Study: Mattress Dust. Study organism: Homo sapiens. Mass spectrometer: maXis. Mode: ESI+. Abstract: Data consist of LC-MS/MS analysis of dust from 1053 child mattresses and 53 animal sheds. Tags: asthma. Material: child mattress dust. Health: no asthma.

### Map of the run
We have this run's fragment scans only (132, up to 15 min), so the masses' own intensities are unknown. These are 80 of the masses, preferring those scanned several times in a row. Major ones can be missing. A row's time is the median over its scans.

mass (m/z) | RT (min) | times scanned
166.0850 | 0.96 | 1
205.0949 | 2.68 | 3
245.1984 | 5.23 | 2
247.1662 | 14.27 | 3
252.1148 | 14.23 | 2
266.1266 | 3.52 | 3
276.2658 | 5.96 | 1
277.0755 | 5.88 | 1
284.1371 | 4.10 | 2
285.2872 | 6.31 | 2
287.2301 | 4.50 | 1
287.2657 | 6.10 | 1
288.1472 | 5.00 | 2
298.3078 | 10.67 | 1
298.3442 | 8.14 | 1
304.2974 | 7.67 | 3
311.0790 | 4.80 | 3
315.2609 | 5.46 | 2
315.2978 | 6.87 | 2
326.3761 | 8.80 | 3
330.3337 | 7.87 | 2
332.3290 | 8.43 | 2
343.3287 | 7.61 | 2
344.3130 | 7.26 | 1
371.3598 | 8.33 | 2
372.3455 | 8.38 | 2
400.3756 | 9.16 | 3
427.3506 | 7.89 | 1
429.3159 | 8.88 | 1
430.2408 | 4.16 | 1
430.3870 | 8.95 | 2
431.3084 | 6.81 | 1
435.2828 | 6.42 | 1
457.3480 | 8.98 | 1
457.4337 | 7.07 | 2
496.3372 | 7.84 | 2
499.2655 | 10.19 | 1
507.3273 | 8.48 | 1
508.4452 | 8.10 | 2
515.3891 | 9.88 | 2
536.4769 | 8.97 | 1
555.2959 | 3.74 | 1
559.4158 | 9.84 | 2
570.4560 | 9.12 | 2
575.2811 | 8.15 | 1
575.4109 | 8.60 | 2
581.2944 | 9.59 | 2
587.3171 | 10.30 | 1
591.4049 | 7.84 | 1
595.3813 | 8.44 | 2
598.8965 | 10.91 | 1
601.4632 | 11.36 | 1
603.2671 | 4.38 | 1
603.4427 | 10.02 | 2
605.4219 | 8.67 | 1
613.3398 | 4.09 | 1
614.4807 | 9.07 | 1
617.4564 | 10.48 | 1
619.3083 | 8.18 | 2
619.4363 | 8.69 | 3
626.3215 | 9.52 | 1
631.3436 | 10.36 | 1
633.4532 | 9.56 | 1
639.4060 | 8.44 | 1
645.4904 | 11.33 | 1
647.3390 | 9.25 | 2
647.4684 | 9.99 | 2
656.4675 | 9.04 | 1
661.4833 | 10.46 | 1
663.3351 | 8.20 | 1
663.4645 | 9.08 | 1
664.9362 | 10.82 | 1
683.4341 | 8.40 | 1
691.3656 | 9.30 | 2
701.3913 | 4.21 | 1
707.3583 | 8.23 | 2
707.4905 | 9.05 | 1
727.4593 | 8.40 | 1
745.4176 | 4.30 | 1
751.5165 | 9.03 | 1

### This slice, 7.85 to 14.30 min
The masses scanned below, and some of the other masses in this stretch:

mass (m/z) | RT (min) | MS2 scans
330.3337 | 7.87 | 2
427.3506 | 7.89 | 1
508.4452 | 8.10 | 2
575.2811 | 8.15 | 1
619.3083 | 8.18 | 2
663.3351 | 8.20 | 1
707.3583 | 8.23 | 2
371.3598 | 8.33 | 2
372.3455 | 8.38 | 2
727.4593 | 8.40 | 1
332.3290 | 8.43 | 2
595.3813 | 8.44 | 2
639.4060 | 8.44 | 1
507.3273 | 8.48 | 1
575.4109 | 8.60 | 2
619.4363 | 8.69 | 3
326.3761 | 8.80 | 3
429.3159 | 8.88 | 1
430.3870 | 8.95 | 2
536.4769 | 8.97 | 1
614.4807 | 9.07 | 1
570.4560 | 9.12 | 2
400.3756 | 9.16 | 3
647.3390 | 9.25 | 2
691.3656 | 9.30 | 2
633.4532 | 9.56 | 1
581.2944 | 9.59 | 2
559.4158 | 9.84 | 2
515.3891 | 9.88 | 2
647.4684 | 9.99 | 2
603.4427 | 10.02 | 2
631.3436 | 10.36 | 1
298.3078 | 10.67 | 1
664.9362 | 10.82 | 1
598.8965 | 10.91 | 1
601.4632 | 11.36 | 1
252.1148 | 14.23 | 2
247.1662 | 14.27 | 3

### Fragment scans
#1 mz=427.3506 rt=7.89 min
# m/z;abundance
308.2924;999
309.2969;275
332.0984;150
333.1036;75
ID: [M+H]+ of C24H46N2O4; a weak lead is CCCCCCCCC=CCCCCCCCC(=O)NCCN(CCO)CC(=O)O or something close to it. Estimated probability 0.52.
Peaks: m/z 308.2924 C20H38NO+

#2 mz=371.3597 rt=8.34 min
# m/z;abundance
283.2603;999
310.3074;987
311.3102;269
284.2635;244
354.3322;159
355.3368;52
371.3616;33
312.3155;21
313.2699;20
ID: Likely formula C22H46N2O2 ([M+H]+, ion C22H47N2O2+). Estimated probability 0.97.
Peaks: m/z 283.2603 C18H35O2+ (C4H12N2 lost); m/z 310.3074 C20H40NO+ (C2H7NO lost); m/z 354.3322 C22H44NO2+ (NH3 lost); m/z 371.3616 C22H47N2O2+ precursor

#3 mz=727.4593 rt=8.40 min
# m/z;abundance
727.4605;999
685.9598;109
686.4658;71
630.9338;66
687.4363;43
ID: Ion formula probably C37H68NaO12+. This ion alone may not settle the call.

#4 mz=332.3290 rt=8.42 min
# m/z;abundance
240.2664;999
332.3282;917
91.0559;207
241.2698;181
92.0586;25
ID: [M]+ of C23H42N; a weak lead is dodecyl-[(4-ethylphenyl)methyl]-dimethylazanium, CCCCCCCCCCCC[N+](C)(C)Cc1ccc(CC)cc1 or something close to it. This scan alone may not settle the call. Estimated probability 0.54.
Peaks: m/z 91.0559 C7H7+; m/z 240.2664 C16H34N+ (C7H8 lost); m/z 332.3282 C23H42N+ precursor

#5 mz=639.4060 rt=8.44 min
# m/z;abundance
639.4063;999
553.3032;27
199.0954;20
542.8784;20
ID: [M+Na]+ of C33H60O10; best candidate, uncertain: Nonoxynol-9, CCCCCCCCCc1ccc(OCCOCCOCCOCCOCCOCCOCCOCCOCCO)cc1. This scan alone may not settle the call. Estimated probability 0.55.
Possible structures for C33H60O10 [M+Na]+ (probability): Nonoxynol-9, CCCCCCCCCc1ccc(OCCOCCOCCOCCOCCOCCOCCOCCOCCO)cc1, p=55%; CCCCCCCCCc1ccccc1OCCOCCOCCOCCOCCOCCOCCOCCOCCO, p=3%; not listed, p=42%
Peaks: m/z 553.3032 C27H46NaO10+ (C6H14 lost); m/z 639.4063 C33H60NaO10+ precursor

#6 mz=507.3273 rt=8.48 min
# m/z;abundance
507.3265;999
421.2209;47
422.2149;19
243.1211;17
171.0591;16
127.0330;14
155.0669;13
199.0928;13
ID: Ion formula probably C29H47O7+.

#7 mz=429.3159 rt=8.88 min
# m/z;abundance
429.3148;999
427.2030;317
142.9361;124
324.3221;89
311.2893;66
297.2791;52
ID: Ion formula C22H46NaO6+; adduct and structure open. This ion alone may not settle the call.

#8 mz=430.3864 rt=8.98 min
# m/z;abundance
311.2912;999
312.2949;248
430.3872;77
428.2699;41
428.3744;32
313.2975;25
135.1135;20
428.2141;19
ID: [M]+ of C25H52NO4; a weak lead is bis(2-hydroxyethyl)-methyl-(2-octadecanoyloxyethyl)azanium, CCCCCCCCCCCCCCCCCC(=O)OCC[N+](C)(CCO)CCO or something close to it. Estimated probability 0.62.
Peaks: m/z 311.2912 C20H39O2+; m/z 430.3872 C25H52NO4+ precursor

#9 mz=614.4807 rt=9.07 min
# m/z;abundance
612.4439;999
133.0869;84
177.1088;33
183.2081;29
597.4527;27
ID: Ion formula probably C31H68NO10+. This scan alone may not settle the call. Much of the strong signal is not assigned to this ion.

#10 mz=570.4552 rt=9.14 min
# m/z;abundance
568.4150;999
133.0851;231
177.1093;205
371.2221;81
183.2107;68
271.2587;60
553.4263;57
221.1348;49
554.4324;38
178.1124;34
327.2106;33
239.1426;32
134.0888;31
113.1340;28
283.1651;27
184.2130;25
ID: Ion formula C29H64NO9+; adduct and structure open. This scan alone may not settle the call. Much of the strong signal is not assigned to this ion.

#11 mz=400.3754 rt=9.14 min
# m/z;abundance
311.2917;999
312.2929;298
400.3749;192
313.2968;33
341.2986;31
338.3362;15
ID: [M]+ of C24H50NO3; a weak lead is 2-hydroxyethyl-dimethyl-(2-octadecanoyloxyethyl)azanium, CCCCCCCCCCCCCCCCCC(=O)OCC[N+](C)(C)CCO or something close to it. Estimated probability 0.59.
Peaks: m/z 311.2917 C20H39O2+ (C4H11NO lost); m/z 400.3749 C24H50NO3+ precursor

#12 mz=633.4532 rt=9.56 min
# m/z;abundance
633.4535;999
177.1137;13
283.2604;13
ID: Likely formula C32H66O10 ([M+Na]+, ion C32H66NaO10+). This ion alone may not settle the call. Estimated probability 0.71.
Peaks: m/z 177.1137 C8H17O4+; m/z 283.2604 C18H35O2+; m/z 633.4535 C32H66NaO10+ precursor

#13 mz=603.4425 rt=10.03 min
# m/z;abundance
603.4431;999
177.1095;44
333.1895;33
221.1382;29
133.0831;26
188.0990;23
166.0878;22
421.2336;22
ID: Ion formula probably C31H64NaO9+. This scan alone may not settle the call.

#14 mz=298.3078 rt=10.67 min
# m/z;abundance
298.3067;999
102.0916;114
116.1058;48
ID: Likely formula C19H39NO ([M+H]+, ion C19H40NO+). Estimated probability 0.94. Likely class: Fatty Acyls.
Peaks: m/z 102.0916 C5H12NO+; m/z 116.1058 C6H14NO+; m/z 298.3067 C19H40NO+ precursor

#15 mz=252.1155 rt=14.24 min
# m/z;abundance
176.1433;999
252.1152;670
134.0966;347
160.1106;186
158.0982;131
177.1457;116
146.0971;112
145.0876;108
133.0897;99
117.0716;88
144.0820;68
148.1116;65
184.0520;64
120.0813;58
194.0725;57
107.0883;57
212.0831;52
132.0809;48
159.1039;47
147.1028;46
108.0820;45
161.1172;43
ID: Formula candidates: C14H19ClNO+ 0.33. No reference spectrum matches.

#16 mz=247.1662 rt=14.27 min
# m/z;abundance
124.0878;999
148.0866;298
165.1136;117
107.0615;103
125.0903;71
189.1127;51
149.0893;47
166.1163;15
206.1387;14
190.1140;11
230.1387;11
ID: Ion formula probably C12H19N6+. Estimated probability 0.74.
Peaks: m/z 107.0615 C6H7N2+; m/z 124.0878 C6H10N3+; m/z 148.0866 C8H10N3+ (C4H9N3 lost); m/z 165.1136 C8H13N4+ (C4H6N2 lost); m/z 189.1127 C10H13N4+ (C2H6N2 lost)

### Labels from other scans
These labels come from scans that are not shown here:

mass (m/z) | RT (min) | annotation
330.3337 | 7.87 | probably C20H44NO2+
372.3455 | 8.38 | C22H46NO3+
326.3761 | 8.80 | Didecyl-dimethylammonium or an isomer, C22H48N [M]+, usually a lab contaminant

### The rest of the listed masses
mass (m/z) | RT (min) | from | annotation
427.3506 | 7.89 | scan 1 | tentatively CCCCCCCCC=CCCCCCCCC(=O)NCCN(CCO)CC(=O)O or an isomer, C24H46N2O4 [M+H]+, usually a lab contaminant
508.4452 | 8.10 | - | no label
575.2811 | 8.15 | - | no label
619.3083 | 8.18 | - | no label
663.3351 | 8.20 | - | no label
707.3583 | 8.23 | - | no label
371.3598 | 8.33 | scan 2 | probably C22H46N2O2 [M+H]+
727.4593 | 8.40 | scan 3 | tentatively C37H68NaO12+
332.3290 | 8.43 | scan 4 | tentatively dodecyl-[(4-ethylphenyl)methyl]-dimethylazanium or an isomer, C23H42N [M]+, usually a lab contaminant
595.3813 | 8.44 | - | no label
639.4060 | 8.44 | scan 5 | tentatively Nonoxynol-9, C33H60O10 [M+Na]+, usually a lab contaminant
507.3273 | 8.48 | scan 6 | tentatively C29H47O7+
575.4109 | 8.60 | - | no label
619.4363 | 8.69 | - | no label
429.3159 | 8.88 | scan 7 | probably C22H46NaO6+
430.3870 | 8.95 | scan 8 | tentatively bis(2-hydroxyethyl)-methyl-(2-octadecanoyloxyethyl)azanium or an isomer, C25H52NO4 [M]+, usually a lab contaminant
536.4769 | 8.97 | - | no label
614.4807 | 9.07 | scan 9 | tentatively C31H68NO10+ (the spectrum may be mixed)
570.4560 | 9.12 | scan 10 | probably C29H64NO9+ (the spectrum may be mixed)
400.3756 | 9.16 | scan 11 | tentatively 2-hydroxyethyl-dimethyl-(2-octadecanoyloxyethyl)azanium or an isomer, C24H50NO3 [M]+, usually a lab contaminant
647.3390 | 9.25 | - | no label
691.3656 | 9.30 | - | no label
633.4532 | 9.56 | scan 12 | probably C32H66O10 [M+Na]+
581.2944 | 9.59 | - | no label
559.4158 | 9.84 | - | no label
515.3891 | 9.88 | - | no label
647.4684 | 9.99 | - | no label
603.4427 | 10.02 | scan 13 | tentatively C31H64NaO9+
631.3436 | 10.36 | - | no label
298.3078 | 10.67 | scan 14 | probably C19H39NO [M+H]+
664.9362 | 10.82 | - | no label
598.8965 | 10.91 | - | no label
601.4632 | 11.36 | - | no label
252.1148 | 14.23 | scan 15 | no label
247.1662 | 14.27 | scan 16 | tentatively C12H19N6+